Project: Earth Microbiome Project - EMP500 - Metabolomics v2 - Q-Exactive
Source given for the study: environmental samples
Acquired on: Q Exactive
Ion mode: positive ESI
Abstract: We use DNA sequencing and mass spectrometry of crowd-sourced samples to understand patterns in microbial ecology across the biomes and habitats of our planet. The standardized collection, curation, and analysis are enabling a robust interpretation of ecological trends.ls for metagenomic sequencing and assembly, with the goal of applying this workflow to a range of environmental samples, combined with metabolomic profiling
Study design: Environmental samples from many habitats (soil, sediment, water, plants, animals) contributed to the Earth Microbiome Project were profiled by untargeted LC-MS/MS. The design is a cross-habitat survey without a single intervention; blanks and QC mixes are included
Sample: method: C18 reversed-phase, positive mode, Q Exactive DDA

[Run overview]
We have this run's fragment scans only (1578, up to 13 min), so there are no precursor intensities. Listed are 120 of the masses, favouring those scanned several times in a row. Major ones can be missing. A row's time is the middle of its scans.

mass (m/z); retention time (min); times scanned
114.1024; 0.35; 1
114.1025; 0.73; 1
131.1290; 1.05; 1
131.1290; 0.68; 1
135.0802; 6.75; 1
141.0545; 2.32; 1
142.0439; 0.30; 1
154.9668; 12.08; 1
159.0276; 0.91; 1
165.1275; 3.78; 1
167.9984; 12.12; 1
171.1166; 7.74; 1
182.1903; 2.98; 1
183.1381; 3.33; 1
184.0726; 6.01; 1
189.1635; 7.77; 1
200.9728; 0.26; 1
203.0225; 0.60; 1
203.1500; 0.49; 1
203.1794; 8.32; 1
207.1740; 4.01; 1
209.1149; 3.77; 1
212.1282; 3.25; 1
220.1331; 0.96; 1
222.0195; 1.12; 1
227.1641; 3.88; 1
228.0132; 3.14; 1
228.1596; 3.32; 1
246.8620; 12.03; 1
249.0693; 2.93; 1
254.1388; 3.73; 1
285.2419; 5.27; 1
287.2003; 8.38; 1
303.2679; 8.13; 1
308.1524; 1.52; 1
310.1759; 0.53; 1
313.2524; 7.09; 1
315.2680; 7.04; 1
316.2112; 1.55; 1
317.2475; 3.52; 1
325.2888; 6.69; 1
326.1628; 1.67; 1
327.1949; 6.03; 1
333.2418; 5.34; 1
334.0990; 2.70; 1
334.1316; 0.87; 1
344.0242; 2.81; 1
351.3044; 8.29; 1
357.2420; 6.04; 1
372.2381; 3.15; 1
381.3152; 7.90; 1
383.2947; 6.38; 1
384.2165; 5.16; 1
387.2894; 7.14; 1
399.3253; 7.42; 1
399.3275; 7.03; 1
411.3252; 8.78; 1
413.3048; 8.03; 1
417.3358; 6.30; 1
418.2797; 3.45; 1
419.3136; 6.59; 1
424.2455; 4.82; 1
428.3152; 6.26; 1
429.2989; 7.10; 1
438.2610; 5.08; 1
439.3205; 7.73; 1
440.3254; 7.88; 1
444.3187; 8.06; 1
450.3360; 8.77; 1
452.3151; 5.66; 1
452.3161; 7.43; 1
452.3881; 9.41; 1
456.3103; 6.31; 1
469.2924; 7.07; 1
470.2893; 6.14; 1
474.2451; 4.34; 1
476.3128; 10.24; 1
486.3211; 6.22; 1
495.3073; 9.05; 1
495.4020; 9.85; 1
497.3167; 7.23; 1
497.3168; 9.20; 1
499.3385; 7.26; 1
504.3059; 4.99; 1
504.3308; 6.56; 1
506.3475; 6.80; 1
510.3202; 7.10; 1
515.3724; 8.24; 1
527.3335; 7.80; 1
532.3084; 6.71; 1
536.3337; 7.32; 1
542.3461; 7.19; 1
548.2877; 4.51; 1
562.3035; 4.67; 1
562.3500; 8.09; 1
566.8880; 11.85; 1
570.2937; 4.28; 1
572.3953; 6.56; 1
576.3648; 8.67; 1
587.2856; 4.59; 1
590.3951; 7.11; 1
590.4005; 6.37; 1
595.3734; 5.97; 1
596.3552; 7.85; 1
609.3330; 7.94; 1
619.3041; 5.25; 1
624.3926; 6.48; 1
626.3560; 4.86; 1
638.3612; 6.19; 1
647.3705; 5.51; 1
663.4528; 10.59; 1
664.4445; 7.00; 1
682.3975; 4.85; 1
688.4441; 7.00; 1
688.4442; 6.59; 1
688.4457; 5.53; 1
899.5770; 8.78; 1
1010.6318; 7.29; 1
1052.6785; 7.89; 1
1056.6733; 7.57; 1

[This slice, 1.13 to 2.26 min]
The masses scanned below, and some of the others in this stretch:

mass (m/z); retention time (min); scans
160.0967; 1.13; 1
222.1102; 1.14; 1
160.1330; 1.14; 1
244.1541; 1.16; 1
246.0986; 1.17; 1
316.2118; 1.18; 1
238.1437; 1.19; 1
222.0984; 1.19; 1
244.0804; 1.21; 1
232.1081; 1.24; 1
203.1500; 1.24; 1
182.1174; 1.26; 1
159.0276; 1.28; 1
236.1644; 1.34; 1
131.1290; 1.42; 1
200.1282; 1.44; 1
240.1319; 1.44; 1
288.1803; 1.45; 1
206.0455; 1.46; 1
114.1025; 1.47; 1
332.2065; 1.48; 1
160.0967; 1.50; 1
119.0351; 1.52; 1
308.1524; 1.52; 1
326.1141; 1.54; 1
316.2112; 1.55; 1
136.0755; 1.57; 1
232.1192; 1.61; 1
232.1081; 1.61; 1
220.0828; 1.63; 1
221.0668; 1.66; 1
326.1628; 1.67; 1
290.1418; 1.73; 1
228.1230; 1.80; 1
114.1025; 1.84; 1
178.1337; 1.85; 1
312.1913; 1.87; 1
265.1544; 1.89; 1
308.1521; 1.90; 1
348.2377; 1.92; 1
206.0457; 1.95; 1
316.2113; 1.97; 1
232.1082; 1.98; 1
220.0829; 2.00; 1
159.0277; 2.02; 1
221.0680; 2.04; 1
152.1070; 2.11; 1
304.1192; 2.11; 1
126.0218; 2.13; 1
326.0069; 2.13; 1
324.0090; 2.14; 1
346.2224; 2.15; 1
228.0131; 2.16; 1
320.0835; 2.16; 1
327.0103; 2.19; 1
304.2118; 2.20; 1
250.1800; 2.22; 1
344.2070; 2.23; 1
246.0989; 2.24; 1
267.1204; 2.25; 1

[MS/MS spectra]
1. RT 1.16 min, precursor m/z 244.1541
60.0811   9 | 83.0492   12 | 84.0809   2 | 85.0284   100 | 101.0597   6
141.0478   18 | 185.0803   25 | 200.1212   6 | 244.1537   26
CAR 5:1, C12H22NO4, [M]+ (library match). Double-bond position and branching are not determined. (acylcarnitine).
Peak formulas, by exact mass:
  m/z 244.1537 C12H22NO4+ (precursor)
  m/z 185.0803 C9H13O4+
  m/z 101.0597 C5H9O2+
  m/z 85.0284 C4H5O2+
  m/z 83.0492 C5H7O+
  m/z 60.0811 C3H10N+

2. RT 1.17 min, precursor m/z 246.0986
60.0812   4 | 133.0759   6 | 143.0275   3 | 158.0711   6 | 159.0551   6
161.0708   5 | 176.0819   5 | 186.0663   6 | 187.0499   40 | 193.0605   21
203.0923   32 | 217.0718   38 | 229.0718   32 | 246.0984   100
C11H12N5O2+; most likely C11H11N5O2 as [M+H]+. No structure assigned. (p = 1.00).
Possible structures for C11H11N5O2 [M+H]+ (probability):
  N=C1NC(=O)C(=C2CCNC(=O)c3[nH]ccc32)N1, p=0.50
  NC1=NC(=C2CNC(=O)c3[nH]ccc3C2)C(=O)N1, p=0.06
  none of these, p=0.44
Peak formulas, by exact mass:
  m/z 246.0984 C11H12N5O2+ (precursor)
  m/z 229.0718 C11H9N4O2+
  m/z 217.0718 C10H9N4O2+
  m/z 203.0923 C10H11N4O+
  m/z 187.0499 C10H7N2O2+
  m/z 186.0663 C10H8N3O+
  m/z 176.0819 C9H10N3O+
  m/z 161.0708 C9H9N2O+
  m/z 159.0551 C9H7N2O+
  m/z 158.0711 C9H8N3+
  m/z 133.0759 C8H9N2+

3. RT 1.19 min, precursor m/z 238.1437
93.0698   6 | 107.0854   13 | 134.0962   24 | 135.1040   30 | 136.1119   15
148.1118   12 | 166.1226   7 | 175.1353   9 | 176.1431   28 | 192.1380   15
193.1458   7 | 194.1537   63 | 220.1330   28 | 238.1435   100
C13H20NO3+; most likely C13H19NO3 as [M+H]+. No structure assigned. (p = 0.84).
Peak formulas, by exact mass:
  m/z 238.1435 C13H20NO3+ (precursor)
  m/z 220.1330 C13H18NO2+
  m/z 194.1537 C12H20NO+
  m/z 193.1458 C12H19NO+•
  m/z 192.1380 C12H18NO+
  m/z 176.1431 C12H18N+
  m/z 175.1353 C12H17N+•
  m/z 166.1226 C10H16NO+
  m/z 148.1118 C10H14N+
  m/z 136.1119 C9H14N+
  m/z 135.1040 C9H13N+•
  m/z 134.0962 C9H12N+
  m/z 107.0854 C8H11+
  m/z 93.0698 C7H9+

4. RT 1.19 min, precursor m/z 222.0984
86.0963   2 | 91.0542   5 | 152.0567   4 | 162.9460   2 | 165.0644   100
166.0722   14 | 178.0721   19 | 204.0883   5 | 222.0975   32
The ion is C9H12N5O2+. (p = 1.00). Likely class: Pteridines and derivatives.
Peak formulas, by exact mass:
  m/z 222.0975 C9H12N5O2+ (precursor)
  m/z 204.0883 C9H10N5O+
  m/z 178.0721 C7H8N5O+
  m/z 166.0722 C6H8N5O+
  m/z 165.0644 C6H7N5O+•
  m/z 152.0567 C5H6N5O+

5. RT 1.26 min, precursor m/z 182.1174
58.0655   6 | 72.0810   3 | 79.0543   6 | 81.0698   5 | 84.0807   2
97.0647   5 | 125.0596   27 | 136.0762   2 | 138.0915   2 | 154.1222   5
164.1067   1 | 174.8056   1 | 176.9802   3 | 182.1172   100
The ion is C10H16NO2+. (p = 0.98).
Peak formulas, by exact mass:
  m/z 182.1172 C10H16NO2+ (precursor)
  m/z 164.1067 C10H14NO+
  m/z 154.1222 C9H16NO+
  m/z 138.0915 C8H12NO+
  m/z 136.0762 C8H10NO+
  m/z 125.0596 C7H9O2+
  m/z 97.0647 C6H9O+
  m/z 84.0807 C5H10N+
  m/z 81.0698 C6H9+
  m/z 79.0543 C6H7+
  m/z 72.0810 C4H10N+
  m/z 58.0655 C3H8N+

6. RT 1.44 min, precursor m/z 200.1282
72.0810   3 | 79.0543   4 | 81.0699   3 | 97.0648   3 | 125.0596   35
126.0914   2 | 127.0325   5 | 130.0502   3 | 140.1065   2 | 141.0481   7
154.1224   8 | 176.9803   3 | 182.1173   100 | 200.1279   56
The ion is C10H18NO3+. (p = 0.99).
Peak formulas, by exact mass:
  m/z 200.1279 C10H18NO3+ (precursor)
  m/z 182.1173 C10H16NO2+
  m/z 154.1224 C9H16NO+
  m/z 125.0596 C7H9O2+

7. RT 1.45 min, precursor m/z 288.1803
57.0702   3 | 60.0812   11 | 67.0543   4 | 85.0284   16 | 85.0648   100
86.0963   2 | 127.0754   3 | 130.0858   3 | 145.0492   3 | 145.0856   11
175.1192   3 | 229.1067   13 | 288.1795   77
C14H26NO5+; most likely C14H25NO5 as [M+H]+. No structure assigned. (p = 0.84).
Peak formulas, by exact mass:
  m/z 288.1795 C14H26NO5+ (precursor)
  m/z 229.1067 C11H17O5+
  m/z 145.0856 C7H13O3+
  m/z 85.0648 C5H9O+
  m/z 85.0284 C4H5O2+
  m/z 60.0812 C3H10N+

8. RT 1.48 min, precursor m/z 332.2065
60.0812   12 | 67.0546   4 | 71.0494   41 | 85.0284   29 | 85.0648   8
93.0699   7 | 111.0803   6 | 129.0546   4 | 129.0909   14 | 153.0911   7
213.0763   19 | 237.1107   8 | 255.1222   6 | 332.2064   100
Level 3: CAR 9:1;O2 | C16H29NO6 | [M+H]+.
Peak formulas, by exact mass:
  m/z 332.2064 C16H30NO6+ (precursor)
  m/z 255.1222 C13H19O5+
  m/z 153.0911 C9H13O2+
  m/z 129.0909 C7H13O2+
  m/z 129.0546 C6H9O3+
  m/z 111.0803 C7H11O+
  m/z 93.0699 C7H9+
  m/z 85.0648 C5H9O+
  m/z 85.0284 C4H5O2+
  m/z 71.0494 C4H7O+
  m/z 67.0546 C5H7+
  m/z 60.0812 C3H10N+

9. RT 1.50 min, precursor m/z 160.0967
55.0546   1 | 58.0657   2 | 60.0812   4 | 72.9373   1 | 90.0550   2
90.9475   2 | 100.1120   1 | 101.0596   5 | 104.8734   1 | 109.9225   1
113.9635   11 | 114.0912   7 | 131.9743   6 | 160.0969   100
C7H14NO3+; most likely C7H13NO3 as [M+H]+. No structure assigned. (p = 0.87).
Possible structures for C7H13NO3 [M+H]+ (probability):
  C2:0 N-Acyl 5-aminovaleric acid, CC(=O)NCCCCC(=O)O, p=0.17
  2-(butanoylamino)propanoic acid, CCCC(=O)NC(C)C(=O)O, p=0.04
  2-(2-methylpropanoylamino)propanoic acid, CC(C)C(=O)NC(C)C(=O)O, p=0.03
  none of these, p=0.76
Peak formulas, by exact mass:
  m/z 160.0969 C7H14NO3+ (precursor)
  m/z 114.0912 C6H12NO+
  m/z 101.0596 C5H9O2+
  m/z 90.0550 C3H8NO2+
  m/z 60.0812 C3H10N+
  m/z 58.0657 C3H8N+
  m/z 55.0546 C4H7+

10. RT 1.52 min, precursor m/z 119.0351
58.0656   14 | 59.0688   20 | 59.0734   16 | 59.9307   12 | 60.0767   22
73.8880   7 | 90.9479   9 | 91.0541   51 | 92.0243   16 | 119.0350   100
The ion is C5H3N4+. Another ion of the same compound would help confirm this.

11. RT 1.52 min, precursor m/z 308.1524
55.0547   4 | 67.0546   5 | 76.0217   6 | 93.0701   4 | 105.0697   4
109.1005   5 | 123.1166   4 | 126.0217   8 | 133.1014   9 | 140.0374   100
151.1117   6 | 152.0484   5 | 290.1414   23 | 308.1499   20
C13H26NO5S+; most likely C13H25NO5S as [M+H]+. No structure assigned. (p = 0.74).
Peak formulas, by exact mass:
  m/z 308.1499 C13H26NO5S+ (precursor)
  m/z 290.1414 C13H24NO4S+
  m/z 151.1117 C10H15O+
  m/z 140.0374 C3H10NO3S+
  m/z 126.0217 C2H8NO3S+
  m/z 109.1005 C8H13+
  m/z 76.0217 C2H6NS+
  m/z 67.0546 C5H7+

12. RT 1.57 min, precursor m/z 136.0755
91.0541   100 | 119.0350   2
The ion is C8H10NO+. (p = 1.00). Likely class: Benzene and substituted derivatives.
Peak formulas, by exact mass:
  m/z 91.0541 C7H7+

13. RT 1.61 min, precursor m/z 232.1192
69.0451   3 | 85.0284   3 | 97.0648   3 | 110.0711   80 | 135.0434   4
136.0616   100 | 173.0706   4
C11H14N5O+ fits the precursor's mass; [M+H]+ of C11H13N5O. Structure not assigned.
Peak formulas, by exact mass:
  m/z 136.0616 C5H6N5+
  m/z 110.0711 C5H8N3+

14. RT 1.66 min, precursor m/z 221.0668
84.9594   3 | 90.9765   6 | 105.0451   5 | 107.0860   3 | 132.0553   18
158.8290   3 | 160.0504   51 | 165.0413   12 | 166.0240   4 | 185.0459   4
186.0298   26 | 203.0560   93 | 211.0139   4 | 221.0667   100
Level 2: 6-propionylpteridine-2,4(1H,3H)-dione | C9H8N4O3 | [M+H]+ | O=c1[nH]c(=O)[nH]c2ncc(C(=O)CC)nc12. Belongs to Organoheterocyclic compounds / Pteridines and derivatives.
Peak formulas, by exact mass:
  m/z 221.0667 C9H9N4O3+ (precursor)
  m/z 203.0560 C9H7N4O2+
  m/z 185.0459 C9H5N4O+
  m/z 166.0240 C6H4N3O3+
  m/z 165.0413 C6H5N4O2+ from *c1cnc2[nH]c(=O)[nH]c(=O)c2n1
  m/z 160.0504 C8H6N3O+
  m/z 132.0553 C7H6N3+
  m/z 105.0451 C6H5N2+

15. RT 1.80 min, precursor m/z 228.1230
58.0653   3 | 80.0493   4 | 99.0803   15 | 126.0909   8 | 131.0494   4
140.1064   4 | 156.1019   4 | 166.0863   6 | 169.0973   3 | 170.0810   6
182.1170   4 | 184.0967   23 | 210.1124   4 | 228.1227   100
The ion is C11H18NO4+. (p = 0.94).
Peak formulas, by exact mass:
  m/z 228.1227 C11H18NO4+ (precursor)
  m/z 210.1124 C11H16NO3+
  m/z 184.0967 C9H14NO3+
  m/z 182.1170 C10H16NO2+
  m/z 170.0810 C8H12NO3+
  m/z 166.0863 C9H12NO2+
  m/z 156.1019 C8H14NO2+
  m/z 140.1064 C8H14NO+
  m/z 131.0494 C9H7O+
  m/z 126.0909 C7H12NO+
  m/z 99.0803 C6H11O+
  m/z 80.0493 C5H6N+
  m/z 58.0653 C3H8N+

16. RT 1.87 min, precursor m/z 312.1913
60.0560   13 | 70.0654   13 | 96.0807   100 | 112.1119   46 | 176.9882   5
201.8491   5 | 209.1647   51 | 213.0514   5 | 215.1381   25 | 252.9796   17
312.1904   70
Tentative composition C15H26N3O4+. Another ion of the same compound would help confirm this. (p = 0.52).
Peak formulas, by exact mass:
  m/z 312.1904 C15H26N3O4+ (precursor)
  m/z 215.1381 C10H19N2O3+
  m/z 209.1647 C12H21N2O+
  m/z 112.1119 C7H14N+
  m/z 96.0807 C6H10N+
  m/z 70.0654 C4H8N+

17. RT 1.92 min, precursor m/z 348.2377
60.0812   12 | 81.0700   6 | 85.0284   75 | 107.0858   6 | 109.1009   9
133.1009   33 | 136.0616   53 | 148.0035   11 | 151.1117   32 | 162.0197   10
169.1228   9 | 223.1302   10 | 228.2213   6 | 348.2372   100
Lipid: CAR 10:0;O2 (C17H33NO6, [M+H]+). The places of the oxygens and of any double bond are not determined.
Peak formulas, by exact mass:
  m/z 348.2372 C17H34NO6+ (precursor)
  m/z 169.1228 C10H17O2+
  m/z 151.1117 C10H15O+
  m/z 109.1009 C8H13+
  m/z 107.0858 C8H11+
  m/z 85.0284 C4H5O2+
  m/z 81.0700 C6H9+
  m/z 60.0812 C3H10N+

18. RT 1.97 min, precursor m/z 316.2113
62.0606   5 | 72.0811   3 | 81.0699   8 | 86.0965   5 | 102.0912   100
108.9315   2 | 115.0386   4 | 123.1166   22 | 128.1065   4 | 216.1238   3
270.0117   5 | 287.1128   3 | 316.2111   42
C16H30NO5+; most likely C16H29NO5 as [M+H]+. No structure assigned. (p = 0.96). Likely class: Fatty Acyls.
Possible structures for C16H29NO5 [M+H]+ (probability):
  COC(=O)CCC(=O)OCCN1C(C)(C)CC(O)CC1(C)C, p=0.10
  CC1(C)CC(OC(=O)CCCC(=O)O)CC(C)(C)N1CCO (in silico), p=0.04
  COC(=O)CCC(=O)OC1CC(C)(C)N(CCO)C(C)(C)C1 (in silico), p=0.04
  none of these, p=0.82
Peak formulas, by exact mass:
  m/z 316.2111 C16H30NO5+ (precursor)
  m/z 128.1065 C7H14NO+
  m/z 115.0386 C5H7O3+
  m/z 102.0912 C5H12NO+
  m/z 86.0965 C5H12N+
  m/z 81.0699 C6H9+
  m/z 62.0606 C2H8NO+

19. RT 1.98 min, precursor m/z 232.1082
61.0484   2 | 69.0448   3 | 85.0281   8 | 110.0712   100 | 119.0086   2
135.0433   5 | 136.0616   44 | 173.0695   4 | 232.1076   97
C12H14N3O2+; most likely C12H13N3O2 as [M+H]+. No structure assigned. (p = 0.94). Likely class: Benzodioxoles.
Possible structures for C12H13N3O2 [M+H]+ (probability):
  Preclathridine A, Cn1cc(Cc2ccc3c(c2)OCO3)nc1N, p=0.25
  4-(1,3-benzodioxol-5-ylmethyl)-5-methyl-1H-imidazol-2-amine, Cc1[nH]c(N)nc1Cc1ccc2c(c1)OCO2, p=0.24
  none of these, p=0.51
Peak formulas, by exact mass:
  m/z 232.1076 C12H14N3O2+ (precursor)
  m/z 135.0433 C8H7O2+
  m/z 110.0712 C5H8N3+
  m/z 85.0281 C4H5O2+

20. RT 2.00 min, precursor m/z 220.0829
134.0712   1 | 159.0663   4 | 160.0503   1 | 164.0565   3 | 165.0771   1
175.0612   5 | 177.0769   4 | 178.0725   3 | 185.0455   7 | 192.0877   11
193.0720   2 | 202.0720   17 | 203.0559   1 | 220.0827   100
C9H9N5O2, [M+H]+, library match (level 2). SMILES CCC(=O)c1cnc2[nH]c(N)nc(=O)c2n1.
Peak formulas, by exact mass:
  m/z 220.0827 C9H10N5O2+ (precursor)
  m/z 203.0559 C9H7N4O2+
  m/z 202.0720 C9H8N5O+
  m/z 193.0720 C8H9N4O2+
  m/z 192.0877 C8H10N5O+
  m/z 185.0455 C9H5N4O+
  m/z 178.0725 C7H8N5O+
  m/z 177.0769 C8H9N4O+
  m/z 175.0612 C8H7N4O+
  m/z 165.0771 C7H9N4O+
  m/z 164.0565 C6H6N5O+ from *c1cnc2[nH]c(N)nc(=O)c2n1
  m/z 160.0503 C8H6N3O+
  m/z 159.0663 C8H7N4+
  m/z 134.0712 C7H8N3+

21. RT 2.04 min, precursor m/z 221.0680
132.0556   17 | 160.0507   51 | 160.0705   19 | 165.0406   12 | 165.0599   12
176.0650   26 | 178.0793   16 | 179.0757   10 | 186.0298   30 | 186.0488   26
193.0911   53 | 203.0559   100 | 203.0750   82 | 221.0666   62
Neutral losses: H2O + NH3 to 186.0298. Low-mass fragments fit 165.0406 C6H5N4O2+, 132.0556 C7H6N3+. No confident formula. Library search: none.

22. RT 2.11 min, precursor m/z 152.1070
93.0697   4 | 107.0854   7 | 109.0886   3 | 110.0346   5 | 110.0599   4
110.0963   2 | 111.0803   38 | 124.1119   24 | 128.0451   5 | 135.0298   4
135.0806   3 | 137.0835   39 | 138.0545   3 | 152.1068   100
The ion is C9H14NO+. (p = 1.00).
Peak formulas, by exact mass:
  m/z 152.1068 C9H14NO+ (precursor)
  m/z 137.0835 C8H11NO+•
  m/z 135.0806 C9H11O+
  m/z 124.1119 C8H14N+
  m/z 111.0803 C7H11O+
  m/z 110.0963 C7H12N+
  m/z 110.0599 C6H8NO+
  m/z 107.0854 C8H11+
  m/z 93.0697 C7H9+

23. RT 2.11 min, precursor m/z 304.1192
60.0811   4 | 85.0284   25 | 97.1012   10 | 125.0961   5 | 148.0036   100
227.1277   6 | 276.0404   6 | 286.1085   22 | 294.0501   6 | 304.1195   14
C11H23NNaO5S+; most likely C11H23NO5S as [M+Na]+. No structure assigned. (p = 0.93). Likely class: Fatty Acyls.
Possible structures for C11H23NO5S [M+Na]+ (probability):
  CCCCCCC(O)CC(=O)NCCS(=O)(=O)O (in silico), p=0.10
  none of these, p=0.90
Peak formulas, by exact mass:
  m/z 304.1195 C11H23NNaO5S+ (precursor)
  m/z 286.1085 C11H21NNaO4S+
  m/z 125.0961 C8H13O+
  m/z 97.1012 C7H13+
  m/z 85.0284 C4H5O2+
  m/z 60.0811 C3H10N+

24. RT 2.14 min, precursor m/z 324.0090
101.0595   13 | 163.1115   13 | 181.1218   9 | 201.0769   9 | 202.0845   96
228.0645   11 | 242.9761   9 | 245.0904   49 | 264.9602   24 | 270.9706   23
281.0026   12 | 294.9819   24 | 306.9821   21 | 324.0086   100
C11H11BrN5O2+; most likely C11H10BrN5O2 as [M+H]+. No structure assigned. (p = 0.97). Likely class: Pyrroloazepines.
Peak formulas, by exact mass:
  m/z 324.0086 C11H11BrN5O2+ (precursor)
  m/z 306.9821 C11H8BrN4O2+
  m/z 294.9819 C10H8BrN4O2+
  m/z 281.0026 C10H10BrN4O+
  m/z 270.9706 C7H6BrN5O2+•
  m/z 264.9602 C10H6BrN2O2+
  m/z 245.0904 C11H11N5O2+•
  m/z 242.9761 C8H8BrN2O2+
  m/z 228.0645 C11H8N4O2+•
  m/z 202.0845 C10H10N4O+•
  m/z 201.0769 C10H9N4O+
  m/z 101.0595 C5H9O2+

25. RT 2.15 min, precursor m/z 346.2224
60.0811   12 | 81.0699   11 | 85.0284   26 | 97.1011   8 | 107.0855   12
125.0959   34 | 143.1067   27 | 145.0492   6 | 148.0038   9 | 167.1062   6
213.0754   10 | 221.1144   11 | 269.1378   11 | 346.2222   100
Lipid: CAR 10:1;O2 (C17H31NO6, [M+H]+). Only the carbons, unsaturation and extra oxygens of the chain are known.
Peak formulas, by exact mass:
  m/z 346.2222 C17H32NO6+ (precursor)
  m/z 269.1378 C14H21O5+
  m/z 167.1062 C10H15O2+
  m/z 145.0492 C6H9O4+
  m/z 143.1067 C8H15O2+
  m/z 125.0959 C8H13O+
  m/z 107.0855 C8H11+
  m/z 97.1011 C7H13+
  m/z 85.0284 C4H5O2+
  m/z 81.0699 C6H9+
  m/z 60.0811 C3H10N+

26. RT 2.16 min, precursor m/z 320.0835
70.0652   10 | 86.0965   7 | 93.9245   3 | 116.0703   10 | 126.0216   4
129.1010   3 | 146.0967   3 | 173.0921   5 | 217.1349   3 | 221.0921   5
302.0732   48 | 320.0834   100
Neutral losses: H2O to 302.0732. Tentative formulas, best first: C9H14N5O8+, score 0.77. The first would be C9H13N5O8 as [M+H]+. Under C9H14N5O8+: assigned ions: 302.0732 C9H12N5O7+, 173.0921 C7H13N2O3+, 116.0703 C5H10NO2+, 86.0965 C5H12N+, 70.0652 C4H8N+. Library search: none.

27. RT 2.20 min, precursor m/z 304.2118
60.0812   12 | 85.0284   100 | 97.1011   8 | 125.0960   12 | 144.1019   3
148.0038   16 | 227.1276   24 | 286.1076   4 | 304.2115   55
CAR 8:0;O, C15H29NO5, [M+H]+; acylcarnitine by its class-specific fragments.
Peak formulas, by exact mass:
  m/z 304.2115 C15H30NO5+ (precursor)
  m/z 227.1276 C12H19O4+
  m/z 125.0960 C8H13O+
  m/z 97.1011 C7H13+
  m/z 85.0284 C4H5O2+
  m/z 60.0812 C3H10N+

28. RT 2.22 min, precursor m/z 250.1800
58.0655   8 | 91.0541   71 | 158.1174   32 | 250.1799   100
C15H24NO2+; most likely C15H24NO2 as [M]+. No structure assigned. (p = 0.91). Likely class: Benzene and substituted derivatives.
Possible structures for C15H24NO2 [M]+ (probability):
  C[N+](C)(CCCCCC(=O)O)Cc1ccccc1 (in silico), p=0.23
  none of these, p=0.77
Peak formulas, by exact mass:
  m/z 250.1799 C15H24NO2+ (precursor)
  m/z 158.1174 C8H16NO2+
  m/z 91.0541 C7H7+
  m/z 58.0655 C3H8N+

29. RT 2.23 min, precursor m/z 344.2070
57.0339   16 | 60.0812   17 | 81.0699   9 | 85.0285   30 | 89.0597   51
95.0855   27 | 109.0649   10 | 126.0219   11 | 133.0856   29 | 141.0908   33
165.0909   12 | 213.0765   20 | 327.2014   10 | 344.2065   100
acylcarnitine; CAR 10:2;O2; C17H29NO6; [M+H]+.
Peak formulas, by exact mass:
  m/z 344.2065 C17H30NO6+ (precursor)
  m/z 213.0765 C10H13O5+
  m/z 165.0909 C10H13O2+
  m/z 141.0908 C8H13O2+
  m/z 109.0649 C7H9O+
  m/z 95.0855 C7H11+
  m/z 89.0597 C4H9O2+
  m/z 85.0285 C4H5O2+
  m/z 81.0699 C6H9+
  m/z 60.0812 C3H10N+
  m/z 57.0339 C3H5O+

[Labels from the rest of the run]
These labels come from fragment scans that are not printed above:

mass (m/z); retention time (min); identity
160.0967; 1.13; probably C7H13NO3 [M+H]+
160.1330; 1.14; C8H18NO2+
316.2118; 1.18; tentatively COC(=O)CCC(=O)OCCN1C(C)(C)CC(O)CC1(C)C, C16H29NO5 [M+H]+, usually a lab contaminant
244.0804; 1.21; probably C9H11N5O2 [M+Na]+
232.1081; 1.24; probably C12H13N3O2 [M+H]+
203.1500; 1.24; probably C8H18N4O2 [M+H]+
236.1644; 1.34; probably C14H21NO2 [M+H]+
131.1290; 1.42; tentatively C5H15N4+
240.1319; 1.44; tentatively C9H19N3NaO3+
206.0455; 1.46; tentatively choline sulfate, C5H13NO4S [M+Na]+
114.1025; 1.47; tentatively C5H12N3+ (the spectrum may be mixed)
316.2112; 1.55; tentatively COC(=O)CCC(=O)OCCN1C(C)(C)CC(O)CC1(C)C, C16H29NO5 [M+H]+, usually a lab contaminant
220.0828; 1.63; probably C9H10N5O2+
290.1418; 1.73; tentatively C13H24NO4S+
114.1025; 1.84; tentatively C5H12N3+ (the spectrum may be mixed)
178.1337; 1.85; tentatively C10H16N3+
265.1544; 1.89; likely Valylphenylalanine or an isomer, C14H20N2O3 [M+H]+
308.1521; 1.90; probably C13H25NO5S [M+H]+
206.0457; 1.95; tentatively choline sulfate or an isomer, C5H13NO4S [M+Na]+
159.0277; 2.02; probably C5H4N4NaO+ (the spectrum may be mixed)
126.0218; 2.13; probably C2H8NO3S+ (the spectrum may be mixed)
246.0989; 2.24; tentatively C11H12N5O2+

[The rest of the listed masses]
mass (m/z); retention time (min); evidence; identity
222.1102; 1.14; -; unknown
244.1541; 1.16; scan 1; putatively CAR 5:1, C12H22NO4 [M]+
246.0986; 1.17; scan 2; probably C11H11N5O2 [M+H]+
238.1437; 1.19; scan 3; probably C13H19NO3 [M+H]+
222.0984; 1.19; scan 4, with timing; probably [M+H]+ of the molecule that gives 244.0804 (C9H11N5O2)
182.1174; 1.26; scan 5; C10H16NO2+
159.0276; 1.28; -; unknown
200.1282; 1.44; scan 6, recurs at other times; C10H18NO3+ (perhaps background, or a peak's tail)
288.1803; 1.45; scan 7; probably C14H25NO5 [M+H]+
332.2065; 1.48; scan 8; CAR 9:1;O2, C16H29NO6 [M+H]+
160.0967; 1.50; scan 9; probably C7H13NO3 [M+H]+
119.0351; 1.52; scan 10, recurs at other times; probably C5H3N4+ (perhaps background, or a peak's tail)
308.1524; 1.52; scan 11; probably C13H25NO5S [M+H]+
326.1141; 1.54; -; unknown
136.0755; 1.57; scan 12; C8H10NO+
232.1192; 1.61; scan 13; probably C11H13N5O [M+H]+
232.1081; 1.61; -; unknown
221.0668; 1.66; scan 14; putatively 6-propionylpteridine-2,4(1H,3H)-dione, C9H8N4O3 [M+H]+
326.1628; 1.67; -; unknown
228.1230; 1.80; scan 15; C11H18NO4+
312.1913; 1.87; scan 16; tentatively C15H26N3O4+
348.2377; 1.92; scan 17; CAR 10:0;O2, C17H33NO6 [M+H]+
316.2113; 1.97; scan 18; probably C16H29NO5 [M+H]+
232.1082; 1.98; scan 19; probably C12H13N3O2 [M+H]+
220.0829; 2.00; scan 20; putatively CCC(=O)c1cnc2[nH]c(N)nc(=O)c2n1, C9H9N5O2 [M+H]+
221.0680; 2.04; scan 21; unknown
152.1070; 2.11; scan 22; C9H14NO+
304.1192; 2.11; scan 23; probably C11H23NO5S [M+Na]+
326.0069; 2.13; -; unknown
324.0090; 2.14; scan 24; probably C11H10BrN5O2 [M+H]+
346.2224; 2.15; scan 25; CAR 10:1;O2, C17H31NO6 [M+H]+
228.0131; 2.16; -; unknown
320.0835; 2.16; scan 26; unknown
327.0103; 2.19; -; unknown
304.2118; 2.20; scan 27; CAR 8:0;O, C15H29NO5 [M+H]+
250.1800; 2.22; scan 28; probably C15H24NO2 [M]+
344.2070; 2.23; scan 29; CAR 10:2;O2, C17H29NO6 [M+H]+
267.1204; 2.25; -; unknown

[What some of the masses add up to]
- At 1.21 min, 2 masses probably come from one molecule, C9H11N5O2: 244.0804 [M+Na]+ and 222.0984 [M+H]+.